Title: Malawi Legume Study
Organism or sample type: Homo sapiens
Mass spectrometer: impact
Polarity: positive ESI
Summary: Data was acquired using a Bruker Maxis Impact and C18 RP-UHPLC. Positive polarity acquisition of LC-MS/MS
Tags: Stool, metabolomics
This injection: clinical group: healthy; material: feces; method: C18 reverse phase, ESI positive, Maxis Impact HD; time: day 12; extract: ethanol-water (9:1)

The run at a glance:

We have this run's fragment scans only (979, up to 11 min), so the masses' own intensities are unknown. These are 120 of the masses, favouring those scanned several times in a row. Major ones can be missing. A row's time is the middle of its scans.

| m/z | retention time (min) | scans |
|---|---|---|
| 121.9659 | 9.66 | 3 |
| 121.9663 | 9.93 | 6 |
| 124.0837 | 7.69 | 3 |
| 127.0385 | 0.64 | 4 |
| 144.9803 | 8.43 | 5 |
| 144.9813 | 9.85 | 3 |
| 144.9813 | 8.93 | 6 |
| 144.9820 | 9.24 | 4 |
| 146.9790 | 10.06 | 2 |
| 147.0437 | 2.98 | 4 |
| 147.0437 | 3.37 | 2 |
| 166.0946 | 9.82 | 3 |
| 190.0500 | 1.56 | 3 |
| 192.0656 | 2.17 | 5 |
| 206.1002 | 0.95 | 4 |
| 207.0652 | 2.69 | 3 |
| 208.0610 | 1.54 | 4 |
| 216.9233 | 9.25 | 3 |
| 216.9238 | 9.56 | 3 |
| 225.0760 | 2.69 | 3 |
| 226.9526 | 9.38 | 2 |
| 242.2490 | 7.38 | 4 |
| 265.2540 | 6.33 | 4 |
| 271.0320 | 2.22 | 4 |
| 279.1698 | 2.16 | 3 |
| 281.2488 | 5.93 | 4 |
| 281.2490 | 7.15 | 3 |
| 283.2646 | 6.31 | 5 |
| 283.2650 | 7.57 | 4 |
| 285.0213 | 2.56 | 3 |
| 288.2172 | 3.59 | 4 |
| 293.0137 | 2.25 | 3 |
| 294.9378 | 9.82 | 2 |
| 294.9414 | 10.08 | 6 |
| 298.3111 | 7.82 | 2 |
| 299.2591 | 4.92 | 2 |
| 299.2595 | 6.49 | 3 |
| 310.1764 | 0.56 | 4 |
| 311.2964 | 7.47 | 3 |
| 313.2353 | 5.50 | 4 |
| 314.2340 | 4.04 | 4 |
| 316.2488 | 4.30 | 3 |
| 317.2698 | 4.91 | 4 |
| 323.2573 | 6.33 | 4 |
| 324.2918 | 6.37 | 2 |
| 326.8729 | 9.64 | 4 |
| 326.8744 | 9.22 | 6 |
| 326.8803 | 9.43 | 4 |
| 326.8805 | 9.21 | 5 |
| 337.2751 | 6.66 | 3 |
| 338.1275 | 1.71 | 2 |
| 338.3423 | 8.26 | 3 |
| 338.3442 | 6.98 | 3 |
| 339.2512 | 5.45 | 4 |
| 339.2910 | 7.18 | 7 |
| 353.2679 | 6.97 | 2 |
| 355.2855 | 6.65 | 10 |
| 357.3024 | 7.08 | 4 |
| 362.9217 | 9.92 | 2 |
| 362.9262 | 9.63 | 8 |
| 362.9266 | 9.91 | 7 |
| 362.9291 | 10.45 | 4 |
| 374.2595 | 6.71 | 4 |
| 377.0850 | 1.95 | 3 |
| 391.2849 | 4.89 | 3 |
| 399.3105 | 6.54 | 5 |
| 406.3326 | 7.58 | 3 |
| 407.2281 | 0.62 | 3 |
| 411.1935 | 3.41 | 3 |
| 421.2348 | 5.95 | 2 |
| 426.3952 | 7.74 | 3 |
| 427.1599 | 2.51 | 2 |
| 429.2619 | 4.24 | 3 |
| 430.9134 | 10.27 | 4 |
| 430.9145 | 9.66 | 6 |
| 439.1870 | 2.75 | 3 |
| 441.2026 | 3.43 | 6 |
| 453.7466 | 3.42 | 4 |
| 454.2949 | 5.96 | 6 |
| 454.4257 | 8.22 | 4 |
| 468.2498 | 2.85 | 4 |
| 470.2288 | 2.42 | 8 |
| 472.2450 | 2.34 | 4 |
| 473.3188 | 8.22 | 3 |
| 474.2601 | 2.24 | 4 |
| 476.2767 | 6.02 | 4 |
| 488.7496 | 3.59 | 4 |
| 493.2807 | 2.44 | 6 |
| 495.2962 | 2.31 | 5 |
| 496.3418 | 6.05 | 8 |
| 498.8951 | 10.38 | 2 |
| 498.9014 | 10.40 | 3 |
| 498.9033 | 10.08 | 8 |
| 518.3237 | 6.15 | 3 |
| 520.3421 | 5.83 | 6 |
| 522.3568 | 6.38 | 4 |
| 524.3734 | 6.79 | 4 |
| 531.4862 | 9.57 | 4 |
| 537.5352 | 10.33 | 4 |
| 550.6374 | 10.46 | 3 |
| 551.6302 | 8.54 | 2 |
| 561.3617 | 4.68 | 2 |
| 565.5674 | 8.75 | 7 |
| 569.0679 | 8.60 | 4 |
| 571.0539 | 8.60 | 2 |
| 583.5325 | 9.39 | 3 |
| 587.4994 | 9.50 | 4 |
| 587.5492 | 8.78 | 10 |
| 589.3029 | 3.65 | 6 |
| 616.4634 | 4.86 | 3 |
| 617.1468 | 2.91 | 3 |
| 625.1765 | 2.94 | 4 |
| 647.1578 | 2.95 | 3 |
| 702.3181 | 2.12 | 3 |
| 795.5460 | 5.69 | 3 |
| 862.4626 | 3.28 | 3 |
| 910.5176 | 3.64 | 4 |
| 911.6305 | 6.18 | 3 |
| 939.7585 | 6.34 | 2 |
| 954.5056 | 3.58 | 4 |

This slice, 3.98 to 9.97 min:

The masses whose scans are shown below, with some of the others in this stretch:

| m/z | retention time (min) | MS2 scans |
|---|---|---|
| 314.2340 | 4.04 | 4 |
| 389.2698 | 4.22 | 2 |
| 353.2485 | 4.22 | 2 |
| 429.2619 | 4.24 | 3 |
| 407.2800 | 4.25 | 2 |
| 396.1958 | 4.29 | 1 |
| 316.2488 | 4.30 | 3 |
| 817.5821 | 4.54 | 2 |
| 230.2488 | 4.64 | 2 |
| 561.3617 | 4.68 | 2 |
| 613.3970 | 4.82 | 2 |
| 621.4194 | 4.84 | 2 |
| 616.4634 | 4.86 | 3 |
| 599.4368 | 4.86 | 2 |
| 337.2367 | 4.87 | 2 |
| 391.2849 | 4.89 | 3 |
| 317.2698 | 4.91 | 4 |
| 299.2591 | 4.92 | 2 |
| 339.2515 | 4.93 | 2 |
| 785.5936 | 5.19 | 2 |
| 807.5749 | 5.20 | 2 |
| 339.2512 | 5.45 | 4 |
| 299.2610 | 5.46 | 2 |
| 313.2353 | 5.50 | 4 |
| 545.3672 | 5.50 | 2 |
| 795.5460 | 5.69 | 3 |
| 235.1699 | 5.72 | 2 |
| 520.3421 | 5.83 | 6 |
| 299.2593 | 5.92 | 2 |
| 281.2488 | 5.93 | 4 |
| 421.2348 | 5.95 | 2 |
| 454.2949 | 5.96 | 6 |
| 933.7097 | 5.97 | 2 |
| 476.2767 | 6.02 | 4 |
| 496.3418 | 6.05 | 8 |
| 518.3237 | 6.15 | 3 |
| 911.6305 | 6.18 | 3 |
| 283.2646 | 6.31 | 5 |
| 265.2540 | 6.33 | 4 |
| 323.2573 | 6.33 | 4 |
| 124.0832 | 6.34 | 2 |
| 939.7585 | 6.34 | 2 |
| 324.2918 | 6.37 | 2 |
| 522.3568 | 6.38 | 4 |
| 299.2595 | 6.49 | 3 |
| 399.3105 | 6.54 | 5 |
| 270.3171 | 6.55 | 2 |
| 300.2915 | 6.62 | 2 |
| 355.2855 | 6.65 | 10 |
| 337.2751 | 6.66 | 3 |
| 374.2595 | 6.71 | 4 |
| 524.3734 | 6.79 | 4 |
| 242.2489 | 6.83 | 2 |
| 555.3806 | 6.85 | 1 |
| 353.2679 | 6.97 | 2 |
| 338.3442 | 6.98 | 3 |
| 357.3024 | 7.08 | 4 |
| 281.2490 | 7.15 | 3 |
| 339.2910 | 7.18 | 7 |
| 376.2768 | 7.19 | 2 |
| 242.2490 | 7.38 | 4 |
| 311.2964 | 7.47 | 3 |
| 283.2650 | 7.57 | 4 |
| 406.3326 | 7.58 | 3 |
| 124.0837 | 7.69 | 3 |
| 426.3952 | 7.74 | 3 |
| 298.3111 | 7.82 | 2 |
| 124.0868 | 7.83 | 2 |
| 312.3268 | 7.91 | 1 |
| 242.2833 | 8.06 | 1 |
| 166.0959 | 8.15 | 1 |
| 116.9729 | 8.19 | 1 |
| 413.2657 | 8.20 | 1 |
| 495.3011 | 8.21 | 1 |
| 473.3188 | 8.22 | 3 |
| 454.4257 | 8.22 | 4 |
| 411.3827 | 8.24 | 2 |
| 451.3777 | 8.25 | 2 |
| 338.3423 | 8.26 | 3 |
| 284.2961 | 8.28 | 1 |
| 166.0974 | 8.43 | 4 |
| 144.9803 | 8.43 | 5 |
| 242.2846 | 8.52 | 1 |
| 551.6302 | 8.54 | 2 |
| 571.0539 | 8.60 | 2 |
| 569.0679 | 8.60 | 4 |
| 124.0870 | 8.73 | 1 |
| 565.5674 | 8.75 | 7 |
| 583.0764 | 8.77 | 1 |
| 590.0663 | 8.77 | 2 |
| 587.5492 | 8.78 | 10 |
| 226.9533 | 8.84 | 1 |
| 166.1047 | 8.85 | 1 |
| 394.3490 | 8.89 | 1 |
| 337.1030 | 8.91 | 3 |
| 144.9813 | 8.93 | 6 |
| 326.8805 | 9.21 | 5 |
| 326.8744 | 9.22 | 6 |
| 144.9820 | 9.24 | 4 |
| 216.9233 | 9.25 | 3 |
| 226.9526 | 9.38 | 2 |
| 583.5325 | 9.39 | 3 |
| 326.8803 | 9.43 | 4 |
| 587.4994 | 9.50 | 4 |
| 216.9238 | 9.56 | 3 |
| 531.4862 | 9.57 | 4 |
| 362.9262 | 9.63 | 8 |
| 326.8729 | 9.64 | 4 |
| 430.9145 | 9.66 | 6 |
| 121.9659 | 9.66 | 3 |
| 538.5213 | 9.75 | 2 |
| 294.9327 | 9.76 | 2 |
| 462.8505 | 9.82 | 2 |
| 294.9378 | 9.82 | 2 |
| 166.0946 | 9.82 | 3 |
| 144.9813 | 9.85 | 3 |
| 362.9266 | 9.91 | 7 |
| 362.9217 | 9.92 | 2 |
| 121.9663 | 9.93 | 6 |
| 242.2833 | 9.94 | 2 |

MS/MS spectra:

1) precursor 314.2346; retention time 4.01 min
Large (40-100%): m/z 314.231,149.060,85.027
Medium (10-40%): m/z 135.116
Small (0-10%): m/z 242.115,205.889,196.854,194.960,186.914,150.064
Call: Ion formula C17H32NO4+; adduct and structure open. A better scan would help confirm this.
Peaks: 85.027 C4H5O2+; 135.116 C10H15+; 149.060 C9H9O2+; 314.231 C17H32NO4+ precursor

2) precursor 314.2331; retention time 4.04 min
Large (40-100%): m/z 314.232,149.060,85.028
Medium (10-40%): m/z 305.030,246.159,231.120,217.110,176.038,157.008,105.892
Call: Tentative composition C17H32NO4+.

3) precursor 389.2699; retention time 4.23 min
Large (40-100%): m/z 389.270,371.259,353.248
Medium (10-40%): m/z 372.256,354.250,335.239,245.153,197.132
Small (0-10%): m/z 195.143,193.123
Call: Ion formula C24H37O4+; adduct and structure open. Class: Steroids and steroid derivatives. A better scan would help confirm this.
Ranked candidates: 3,12-Diketocholanic acid, CC(CCC(=O)O)C1CCC2C3CCC4CC(=O)CCC4(C)C3CC(=O)C12C as [M+H]+, p=6%; CC(CCC(=O)O)C1CCC2C3C(O)C(O)C4CC(O)CCC4(C)C3CC(O)C12C as [M+H-2H2O]+, p=3%; 7-Ketodeoxycholic acid, CC(CCC(=O)O)C1CCC2C3C(=O)CC4CC(O)CCC4(C)C3CC(O)C12C as [M+H-H2O]+, p=3%; something else, p=88%
Peaks: 193.123 C12H17O2+; 197.132 C15H17+; 245.153 C16H21O2+; 353.248 C24H33O2+ (loss of 2 H2O); 371.259 C24H35O3+ (loss of H2O); 389.270 C24H37O4+ precursor

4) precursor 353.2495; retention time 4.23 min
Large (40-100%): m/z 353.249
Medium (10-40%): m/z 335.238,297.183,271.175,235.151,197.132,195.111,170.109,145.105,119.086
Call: Ion formula C24H33O2+; adduct and structure open. A better scan would help confirm this.

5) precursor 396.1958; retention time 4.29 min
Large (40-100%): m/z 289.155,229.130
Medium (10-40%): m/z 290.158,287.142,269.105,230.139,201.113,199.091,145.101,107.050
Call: By mass alone: 145.101 C11H13+, 107.050 C7H7O+. Tentative formulas, best first: C19H30N3O4S+ 0.13.

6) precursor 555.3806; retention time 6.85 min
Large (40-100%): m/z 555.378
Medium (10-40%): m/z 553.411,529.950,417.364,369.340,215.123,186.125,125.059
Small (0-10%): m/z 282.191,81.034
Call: By mass alone: 81.034 C5H5O+.

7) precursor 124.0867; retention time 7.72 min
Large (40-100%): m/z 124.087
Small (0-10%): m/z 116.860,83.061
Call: Ion formula C6H10N3+; adduct and structure open. A better scan would help confirm this.

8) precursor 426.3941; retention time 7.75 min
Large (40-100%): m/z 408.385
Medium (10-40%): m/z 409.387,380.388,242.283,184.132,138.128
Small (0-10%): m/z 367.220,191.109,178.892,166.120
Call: Ion formula C26H52NO3+; adduct and structure open. A better scan would help confirm this.
Peaks: 138.128 C9H16N+; 184.132 C10H18NO2+; 242.283 C16H36N+; 380.388 C25H50NO+ (loss of CH2O2); 408.385 C26H50NO2+ (loss of H2O)

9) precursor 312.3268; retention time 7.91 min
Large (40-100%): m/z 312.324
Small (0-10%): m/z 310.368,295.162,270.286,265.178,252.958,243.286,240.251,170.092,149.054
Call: Tentative composition C20H42NO+. A better scan would help confirm this.

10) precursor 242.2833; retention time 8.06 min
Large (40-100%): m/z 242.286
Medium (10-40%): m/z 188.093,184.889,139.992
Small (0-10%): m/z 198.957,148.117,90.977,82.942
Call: Tentative composition C16H36N+. A better scan would help confirm this.

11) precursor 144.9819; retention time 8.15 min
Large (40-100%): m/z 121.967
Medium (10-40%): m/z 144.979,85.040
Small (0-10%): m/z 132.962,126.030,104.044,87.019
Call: Tentative composition C2H7ClO3P+. A better scan would help confirm this. Much of the strong signal is not assigned to this ion.

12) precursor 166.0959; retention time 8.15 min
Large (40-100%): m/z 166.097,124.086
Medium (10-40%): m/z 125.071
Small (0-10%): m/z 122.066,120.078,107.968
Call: C8H12N3O+; most likely C8H11N3O as [M+H]+. No structure assigned.
Peaks: 124.086 C6H10N3+ (loss of C2H2O); 125.071 C6H9N2O+ (loss of C2H3N); 166.097 C8H12N3O+ precursor

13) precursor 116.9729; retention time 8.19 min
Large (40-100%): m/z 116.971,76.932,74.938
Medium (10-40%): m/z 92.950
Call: Likely inorganic or metal-containing ion.

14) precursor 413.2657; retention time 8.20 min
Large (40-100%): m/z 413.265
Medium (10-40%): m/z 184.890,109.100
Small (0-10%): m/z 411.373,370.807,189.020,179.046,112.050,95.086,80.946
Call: Tentative composition C24H38NaO4+. A better scan would help confirm this.

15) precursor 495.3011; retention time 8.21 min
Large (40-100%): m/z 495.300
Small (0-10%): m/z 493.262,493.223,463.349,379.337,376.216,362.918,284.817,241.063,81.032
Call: Ion formula C29H45NaO3P+; adduct and structure open. Another ion of the same compound would help confirm this.

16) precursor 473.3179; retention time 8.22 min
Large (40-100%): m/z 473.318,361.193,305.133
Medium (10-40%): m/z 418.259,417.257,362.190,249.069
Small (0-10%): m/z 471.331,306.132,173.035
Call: C29H46O3P+; most likely C29H45O3P as [M+H]+. No structure assigned. A better scan would help confirm this.
Ranked candidates for C29H45O3P [M+H]+: bis(2,4-ditert-butylphenyl) methyl phosphite, COP(Oc1ccc(C(C)(C)C)cc1C(C)(C)C)Oc1ccc(C(C)(C)C)cc1C(C)(C)C, p=17%; CC(C)(C)c1ccc(OP(C)(=O)Oc2ccc(C(C)(C)C)cc2C(C)(C)C)c(C(C)(C)C)c1, p=15%; something else, p=68%
Peaks: 173.035 C7H10O3P+; 361.193 C21H30O3P+; 417.257 C25H38O3P+ (loss of C4H8); 473.318 C29H46O3P+ precursor

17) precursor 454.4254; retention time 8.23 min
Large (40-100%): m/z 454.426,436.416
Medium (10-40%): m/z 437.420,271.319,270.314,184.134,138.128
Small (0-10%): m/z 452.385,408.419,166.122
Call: [M+H]+ of C28H55NO3; a weak lead is 10-(octadecylamino)-10-oxodecanoic acid, CCCCCCCCCCCCCCCCCCNC(=O)CCCCCCCCC(=O)O or something close to it. Class: Fatty Acyls.
Peaks: 138.128 C9H16N+; 166.122 C10H16NO+; 184.134 C10H18NO2+; 270.314 C18H40N+; 408.419 C27H54NO+ (loss of CH2O2); 436.416 C28H54NO2+ (loss of H2O); 454.426 C28H56NO3+ precursor

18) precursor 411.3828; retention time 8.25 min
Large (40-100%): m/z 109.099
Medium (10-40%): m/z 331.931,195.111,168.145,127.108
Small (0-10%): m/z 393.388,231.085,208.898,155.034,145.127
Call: Ion formula C26H51O3+; adduct and structure open. A better scan would help confirm this. Much of the strong signal is not assigned to this ion.

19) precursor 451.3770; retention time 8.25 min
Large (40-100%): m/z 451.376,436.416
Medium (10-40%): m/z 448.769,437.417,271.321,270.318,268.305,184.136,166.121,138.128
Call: Ion formula C26H52NaO4+; adduct and structure open. Another ion of the same compound would help confirm this. Much of the strong signal is not assigned to this ion.

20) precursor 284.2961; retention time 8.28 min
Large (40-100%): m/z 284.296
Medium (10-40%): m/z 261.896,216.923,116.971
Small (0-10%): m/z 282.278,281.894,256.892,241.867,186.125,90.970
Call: Ion formula C18H38NO+; adduct and structure open. A better scan would help confirm this.

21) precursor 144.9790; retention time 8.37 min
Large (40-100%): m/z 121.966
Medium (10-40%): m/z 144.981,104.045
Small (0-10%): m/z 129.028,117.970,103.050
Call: Likely inorganic or metal-containing ion.

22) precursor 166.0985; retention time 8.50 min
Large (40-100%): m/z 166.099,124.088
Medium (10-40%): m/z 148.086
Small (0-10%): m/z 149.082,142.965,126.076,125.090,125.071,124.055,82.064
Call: Neutral losses: C2H2O to 124.088. Tentative formulas, best first: C8H12N3O+ 0.52. Top candidate: [M+H]+ of C8H11N3O. Under C8H12N3O+: fragment formulas: 148.086 C8H10N3+, 125.071 C6H9N2O+, 124.088 C6H10N3+.

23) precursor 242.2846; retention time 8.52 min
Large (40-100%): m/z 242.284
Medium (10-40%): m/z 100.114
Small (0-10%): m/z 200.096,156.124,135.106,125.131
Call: Ion formula C16H36N+; adduct and structure open.

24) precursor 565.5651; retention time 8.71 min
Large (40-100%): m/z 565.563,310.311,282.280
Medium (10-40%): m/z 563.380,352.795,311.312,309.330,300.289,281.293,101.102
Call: [M+H]+ of C36H72N2O2; a weak lead is N-[2-(hexadecanoylamino)ethyl]octadecanamide, CCCCCCCCCCCCCCCCCC(=O)NCCNC(=O)CCCCCCCCCCCCCCC or something close to it. A better scan would help confirm this.
Peaks: 281.293 C18H37N2+; 282.280 C18H36NO+; 300.289 C18H38NO2+; 310.311 C20H40NO+; 565.563 C36H73N2O2+ precursor

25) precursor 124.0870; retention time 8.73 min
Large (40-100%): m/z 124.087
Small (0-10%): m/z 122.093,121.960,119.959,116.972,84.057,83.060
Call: Ion formula C6H10N3+; adduct and structure open.

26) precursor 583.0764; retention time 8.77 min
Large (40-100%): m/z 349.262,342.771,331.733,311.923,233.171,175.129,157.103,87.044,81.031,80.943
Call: Likely inorganic or metal-containing ion. A better scan would help confirm this.

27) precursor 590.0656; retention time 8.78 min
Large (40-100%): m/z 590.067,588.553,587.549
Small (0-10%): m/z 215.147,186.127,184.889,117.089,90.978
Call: Likely inorganic or metal-containing ion. A better scan would help confirm this.

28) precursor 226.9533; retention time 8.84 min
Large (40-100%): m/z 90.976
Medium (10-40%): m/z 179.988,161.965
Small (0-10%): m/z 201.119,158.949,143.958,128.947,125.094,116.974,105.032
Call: Likely salt cluster ion. A better scan would help confirm this.

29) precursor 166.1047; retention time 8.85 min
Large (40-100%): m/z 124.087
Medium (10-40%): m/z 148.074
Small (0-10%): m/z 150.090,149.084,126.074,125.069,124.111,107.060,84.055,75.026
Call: By mass alone: 84.055 C3H6N3+.

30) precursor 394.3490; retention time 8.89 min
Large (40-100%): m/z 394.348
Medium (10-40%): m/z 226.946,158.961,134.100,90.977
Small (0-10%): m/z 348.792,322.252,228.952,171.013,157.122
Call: Ion formula C28H44N+; adduct and structure open. A better scan would help confirm this.

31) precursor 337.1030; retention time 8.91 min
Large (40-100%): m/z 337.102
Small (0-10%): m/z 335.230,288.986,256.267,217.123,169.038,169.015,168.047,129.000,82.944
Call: Tentative composition C18H18NaO5+. A better scan would help confirm this.

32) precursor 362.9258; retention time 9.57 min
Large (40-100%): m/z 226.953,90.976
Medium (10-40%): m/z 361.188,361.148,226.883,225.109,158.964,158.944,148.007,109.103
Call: Likely salt cluster ion. A better scan would help confirm this.

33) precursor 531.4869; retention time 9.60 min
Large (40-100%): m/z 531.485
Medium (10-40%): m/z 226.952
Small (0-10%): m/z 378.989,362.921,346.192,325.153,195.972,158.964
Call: Ion formula C32H64N2NaO2+; adduct and structure open. Another ion of the same compound would help confirm this.

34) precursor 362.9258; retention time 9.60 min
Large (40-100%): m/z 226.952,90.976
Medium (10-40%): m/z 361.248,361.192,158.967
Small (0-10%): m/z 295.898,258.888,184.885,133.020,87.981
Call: Likely salt cluster ion.

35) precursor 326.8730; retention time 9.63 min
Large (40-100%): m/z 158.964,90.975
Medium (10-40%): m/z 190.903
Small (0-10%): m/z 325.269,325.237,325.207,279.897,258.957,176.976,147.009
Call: Likely inorganic or metal-containing ion.

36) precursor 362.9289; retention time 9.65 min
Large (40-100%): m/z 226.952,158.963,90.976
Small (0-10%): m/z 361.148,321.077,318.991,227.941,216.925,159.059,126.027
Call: Likely salt cluster ion.

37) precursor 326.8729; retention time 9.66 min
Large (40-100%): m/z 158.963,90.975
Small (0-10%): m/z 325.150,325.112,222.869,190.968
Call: Reads as salt cluster ion (C2H4O4Cl2F3Na3K+).

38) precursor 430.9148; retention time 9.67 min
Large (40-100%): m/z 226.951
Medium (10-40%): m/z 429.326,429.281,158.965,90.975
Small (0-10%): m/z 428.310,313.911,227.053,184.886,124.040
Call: Likely salt cluster ion.

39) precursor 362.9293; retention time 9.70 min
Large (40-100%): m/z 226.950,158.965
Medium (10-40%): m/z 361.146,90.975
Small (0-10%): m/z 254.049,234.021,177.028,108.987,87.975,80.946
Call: Likely salt cluster ion.

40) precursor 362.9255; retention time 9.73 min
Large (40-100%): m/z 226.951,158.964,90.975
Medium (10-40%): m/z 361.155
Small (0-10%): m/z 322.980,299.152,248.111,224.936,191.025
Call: Likely salt cluster ion.

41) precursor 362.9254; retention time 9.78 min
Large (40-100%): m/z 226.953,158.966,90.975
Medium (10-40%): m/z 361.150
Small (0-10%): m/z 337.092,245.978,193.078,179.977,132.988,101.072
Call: Likely salt cluster ion.

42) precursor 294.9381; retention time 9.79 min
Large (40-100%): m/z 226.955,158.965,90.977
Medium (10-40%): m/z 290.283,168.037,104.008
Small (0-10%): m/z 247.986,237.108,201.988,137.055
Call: Likely salt cluster ion.

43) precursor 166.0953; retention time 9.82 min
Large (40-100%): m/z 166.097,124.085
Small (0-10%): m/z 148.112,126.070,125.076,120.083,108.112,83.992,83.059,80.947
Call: Neutral losses: C2H2O to 124.085.

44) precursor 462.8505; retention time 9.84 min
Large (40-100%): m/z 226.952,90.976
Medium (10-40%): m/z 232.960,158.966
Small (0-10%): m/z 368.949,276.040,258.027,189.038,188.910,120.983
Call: Likely inorganic or metal-containing ion. A better scan would help confirm this.

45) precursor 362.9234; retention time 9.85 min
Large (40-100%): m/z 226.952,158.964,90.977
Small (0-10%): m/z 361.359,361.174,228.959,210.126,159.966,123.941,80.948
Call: Likely salt cluster ion.

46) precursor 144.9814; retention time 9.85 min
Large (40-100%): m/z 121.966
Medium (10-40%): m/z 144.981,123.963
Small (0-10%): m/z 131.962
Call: Likely inorganic or metal-containing ion.

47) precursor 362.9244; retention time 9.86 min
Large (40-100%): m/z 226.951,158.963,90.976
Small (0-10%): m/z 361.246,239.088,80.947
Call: Likely salt cluster ion.

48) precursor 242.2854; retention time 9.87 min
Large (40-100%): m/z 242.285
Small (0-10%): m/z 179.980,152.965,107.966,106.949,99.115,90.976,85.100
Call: Ion formula C16H36N+; adduct and structure open. A better scan would help confirm this.

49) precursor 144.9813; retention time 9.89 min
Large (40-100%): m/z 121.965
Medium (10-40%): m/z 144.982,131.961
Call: Likely inorganic or metal-containing ion.

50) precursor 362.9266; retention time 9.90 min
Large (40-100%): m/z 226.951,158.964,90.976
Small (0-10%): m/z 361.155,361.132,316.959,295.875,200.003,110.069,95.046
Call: Likely salt cluster ion.

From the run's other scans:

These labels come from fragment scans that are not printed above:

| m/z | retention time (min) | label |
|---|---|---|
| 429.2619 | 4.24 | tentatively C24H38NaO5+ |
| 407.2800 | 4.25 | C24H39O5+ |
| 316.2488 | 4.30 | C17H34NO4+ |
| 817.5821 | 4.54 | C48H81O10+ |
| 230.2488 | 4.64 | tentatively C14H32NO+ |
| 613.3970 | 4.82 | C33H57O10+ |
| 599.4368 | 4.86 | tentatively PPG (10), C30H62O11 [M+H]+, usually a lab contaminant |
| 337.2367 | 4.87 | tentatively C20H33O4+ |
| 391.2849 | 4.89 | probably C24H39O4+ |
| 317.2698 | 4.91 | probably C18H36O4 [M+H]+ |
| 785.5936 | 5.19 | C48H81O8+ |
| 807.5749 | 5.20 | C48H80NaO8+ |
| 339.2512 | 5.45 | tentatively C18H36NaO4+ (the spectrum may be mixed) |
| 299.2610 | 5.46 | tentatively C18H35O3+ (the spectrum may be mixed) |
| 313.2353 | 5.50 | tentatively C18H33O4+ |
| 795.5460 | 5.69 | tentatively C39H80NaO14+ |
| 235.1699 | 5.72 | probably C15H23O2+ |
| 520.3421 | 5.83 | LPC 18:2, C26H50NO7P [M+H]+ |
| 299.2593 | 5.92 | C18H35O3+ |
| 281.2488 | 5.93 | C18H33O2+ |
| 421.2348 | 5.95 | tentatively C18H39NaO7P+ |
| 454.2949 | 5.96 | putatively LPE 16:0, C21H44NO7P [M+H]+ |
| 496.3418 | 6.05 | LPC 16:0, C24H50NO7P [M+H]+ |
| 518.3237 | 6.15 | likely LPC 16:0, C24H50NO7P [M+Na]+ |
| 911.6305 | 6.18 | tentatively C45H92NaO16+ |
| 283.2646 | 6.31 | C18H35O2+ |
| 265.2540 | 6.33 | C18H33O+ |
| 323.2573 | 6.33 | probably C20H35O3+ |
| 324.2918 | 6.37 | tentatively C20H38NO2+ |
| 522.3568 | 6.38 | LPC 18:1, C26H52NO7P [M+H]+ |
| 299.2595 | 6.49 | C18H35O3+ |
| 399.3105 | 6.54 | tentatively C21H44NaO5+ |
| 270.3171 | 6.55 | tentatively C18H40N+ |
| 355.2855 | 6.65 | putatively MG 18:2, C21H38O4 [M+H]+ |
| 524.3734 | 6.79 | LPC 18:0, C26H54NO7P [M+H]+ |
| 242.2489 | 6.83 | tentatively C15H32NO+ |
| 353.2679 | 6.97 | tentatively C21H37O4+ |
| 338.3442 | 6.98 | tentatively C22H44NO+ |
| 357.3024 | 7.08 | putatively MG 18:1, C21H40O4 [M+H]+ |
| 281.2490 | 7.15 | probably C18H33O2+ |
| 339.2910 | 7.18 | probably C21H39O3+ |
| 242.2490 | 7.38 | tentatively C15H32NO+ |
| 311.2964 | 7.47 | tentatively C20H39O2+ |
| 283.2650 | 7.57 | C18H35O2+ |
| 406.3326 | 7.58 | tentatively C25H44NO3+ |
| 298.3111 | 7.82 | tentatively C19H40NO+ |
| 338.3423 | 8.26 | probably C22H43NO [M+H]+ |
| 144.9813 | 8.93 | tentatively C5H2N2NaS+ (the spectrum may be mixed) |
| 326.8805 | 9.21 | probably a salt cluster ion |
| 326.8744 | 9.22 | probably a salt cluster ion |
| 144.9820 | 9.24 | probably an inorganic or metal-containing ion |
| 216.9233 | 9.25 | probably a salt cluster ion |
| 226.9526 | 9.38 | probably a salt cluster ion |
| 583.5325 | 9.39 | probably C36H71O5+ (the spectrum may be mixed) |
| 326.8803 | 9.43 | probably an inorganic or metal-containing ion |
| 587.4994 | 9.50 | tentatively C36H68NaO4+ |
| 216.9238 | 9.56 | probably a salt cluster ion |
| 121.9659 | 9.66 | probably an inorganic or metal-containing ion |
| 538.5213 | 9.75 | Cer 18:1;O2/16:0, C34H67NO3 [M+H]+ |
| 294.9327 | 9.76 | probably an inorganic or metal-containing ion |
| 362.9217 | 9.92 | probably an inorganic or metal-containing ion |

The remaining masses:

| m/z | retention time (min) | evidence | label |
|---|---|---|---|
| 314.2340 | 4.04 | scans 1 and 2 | probably C17H32NO4+ |
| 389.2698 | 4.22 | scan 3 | probably C24H37O4+ |
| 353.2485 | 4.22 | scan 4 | probably C24H33O2+ |
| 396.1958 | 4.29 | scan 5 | unassigned |
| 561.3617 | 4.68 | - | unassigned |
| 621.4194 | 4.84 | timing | probably [M+Na]+ of the molecule that gives 599.4368 (tentatively PPG (10)), usually a lab contaminant |
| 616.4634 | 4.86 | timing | probably [M+NH4]+ of the molecule that gives 599.4368 (tentatively PPG (10)), usually a lab contaminant |
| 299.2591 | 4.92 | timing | probably [M+H-H2O]+ of the molecule that gives 317.2698 (C18H36O4) |
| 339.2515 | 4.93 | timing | probably [M+Na]+ of the molecule that gives 317.2698 (C18H36O4) |
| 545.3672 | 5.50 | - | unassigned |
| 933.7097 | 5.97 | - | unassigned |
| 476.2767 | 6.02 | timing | probably [M+Na]+ of the molecule that gives 454.2949 (putatively LPE 16:0) |
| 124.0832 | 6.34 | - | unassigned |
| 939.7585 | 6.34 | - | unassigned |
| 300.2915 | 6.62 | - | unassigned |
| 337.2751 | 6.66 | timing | probably [M+H-H2O]+ of the molecule that gives 355.2855 (putatively MG 18:2) |
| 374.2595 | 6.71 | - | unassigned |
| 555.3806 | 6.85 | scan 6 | unassigned |
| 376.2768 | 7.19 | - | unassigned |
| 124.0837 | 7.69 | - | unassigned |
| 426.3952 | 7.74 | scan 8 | probably C26H52NO3+ |
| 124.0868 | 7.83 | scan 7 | probably C6H10N3+ |
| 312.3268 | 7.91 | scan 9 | tentatively C20H42NO+ |
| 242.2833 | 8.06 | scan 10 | tentatively C16H36N+ |
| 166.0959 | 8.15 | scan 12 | probably C8H11N3O [M+H]+ |
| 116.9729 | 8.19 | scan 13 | probably an inorganic or metal-containing ion |
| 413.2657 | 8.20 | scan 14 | tentatively C24H38NaO4+ |
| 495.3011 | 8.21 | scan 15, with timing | probably [M+Na]+ of the molecule that gives 473.3188 (C29H45O3P) |
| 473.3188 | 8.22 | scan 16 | probably C29H45O3P [M+H]+ |
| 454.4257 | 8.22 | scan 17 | tentatively 10-(octadecylamino)-10-oxodecanoic acid or an isomer, C28H55NO3 [M+H]+, usually a lab contaminant |
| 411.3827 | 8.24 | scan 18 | probably C26H51O3+ (the spectrum may be mixed) |
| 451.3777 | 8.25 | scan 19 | probably C26H52NaO4+ (the spectrum may be mixed) |
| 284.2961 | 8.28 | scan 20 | probably C18H38NO+ |
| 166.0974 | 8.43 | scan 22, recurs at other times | unassigned (perhaps background, or a peak's tail) |
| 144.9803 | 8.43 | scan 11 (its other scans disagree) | tentatively C2H7ClO3P+ (the spectrum may be mixed) |
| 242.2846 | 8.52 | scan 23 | probably C16H36N+ |
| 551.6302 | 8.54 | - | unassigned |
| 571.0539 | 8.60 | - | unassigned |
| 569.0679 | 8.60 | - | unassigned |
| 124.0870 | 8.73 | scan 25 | probably C6H10N3+ |
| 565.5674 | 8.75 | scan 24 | tentatively N-[2-(hexadecanoylamino)ethyl]octadecanamide or an isomer, C36H72N2O2 [M+H]+, usually a lab contaminant |
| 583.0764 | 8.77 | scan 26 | probably an inorganic or metal-containing ion |
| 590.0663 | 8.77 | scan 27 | probably an inorganic or metal-containing ion |
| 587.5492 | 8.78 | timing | probably [M+Na]+ of the molecule that gives 565.5674 (tentatively N-[2-(hexadecanoylamino)ethyl]octadecanamide or an isomer), usually a lab contaminant |
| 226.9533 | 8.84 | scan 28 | probably a salt cluster ion |
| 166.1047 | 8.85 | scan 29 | unassigned |
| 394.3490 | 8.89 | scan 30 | probably C28H44N+ |
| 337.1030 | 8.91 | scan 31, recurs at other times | tentatively C18H18NaO5+ (perhaps background, or a peak's tail) |
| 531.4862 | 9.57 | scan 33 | probably C32H64N2NaO2+ |
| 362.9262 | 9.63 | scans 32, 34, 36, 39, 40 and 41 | probably a salt cluster ion |
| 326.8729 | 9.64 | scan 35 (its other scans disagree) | probably an inorganic or metal-containing ion |
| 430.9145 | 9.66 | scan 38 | probably a salt cluster ion |
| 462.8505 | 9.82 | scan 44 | probably an inorganic or metal-containing ion |
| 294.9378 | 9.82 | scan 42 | probably a salt cluster ion |
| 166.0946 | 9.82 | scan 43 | unassigned |
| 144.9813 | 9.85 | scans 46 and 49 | probably an inorganic or metal-containing ion |
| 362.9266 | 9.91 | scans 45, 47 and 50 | probably a salt cluster ion |
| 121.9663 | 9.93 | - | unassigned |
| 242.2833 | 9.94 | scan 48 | probably C16H36N+ |

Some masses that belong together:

- At 4.86 min, 3 masses probably come from one molecule, tentatively PPG (10) (C30H62O11), usually a lab contaminant: 599.4368 [M+H]+, 621.4194 [M+Na]+ and 616.4634 [M+NH4]+.
- At 4.91 min, 3 masses probably come from one molecule, C18H36O4: 317.2698 [M+H]+, 339.2515 [M+Na]+ and 299.2591 [M+H-H2O]+.
- At 5.96 min, 2 masses probably come from one molecule, putatively LPE 16:0 (C21H44NO7P): 454.2949 [M+H]+ and 476.2767 [M+Na]+.
- At 6.65 min, 2 masses probably come from one molecule, putatively MG 18:2 (C21H38O4): 355.2855 [M+H]+ and 337.2751 [M+H-H2O]+.
- At 8.22 min, 2 masses probably come from one molecule, C29H45O3P: 473.3188 [M+H]+ and 495.3011 [M+Na]+.
- At 8.75 min, 2 masses probably come from one molecule, tentatively N-[2-(hexadecanoylamino)ethyl]octadecanamide or an isomer (C36H72N2O2), usually a lab contaminant: 565.5674 [M+H]+ and 587.5492 [M+Na]+.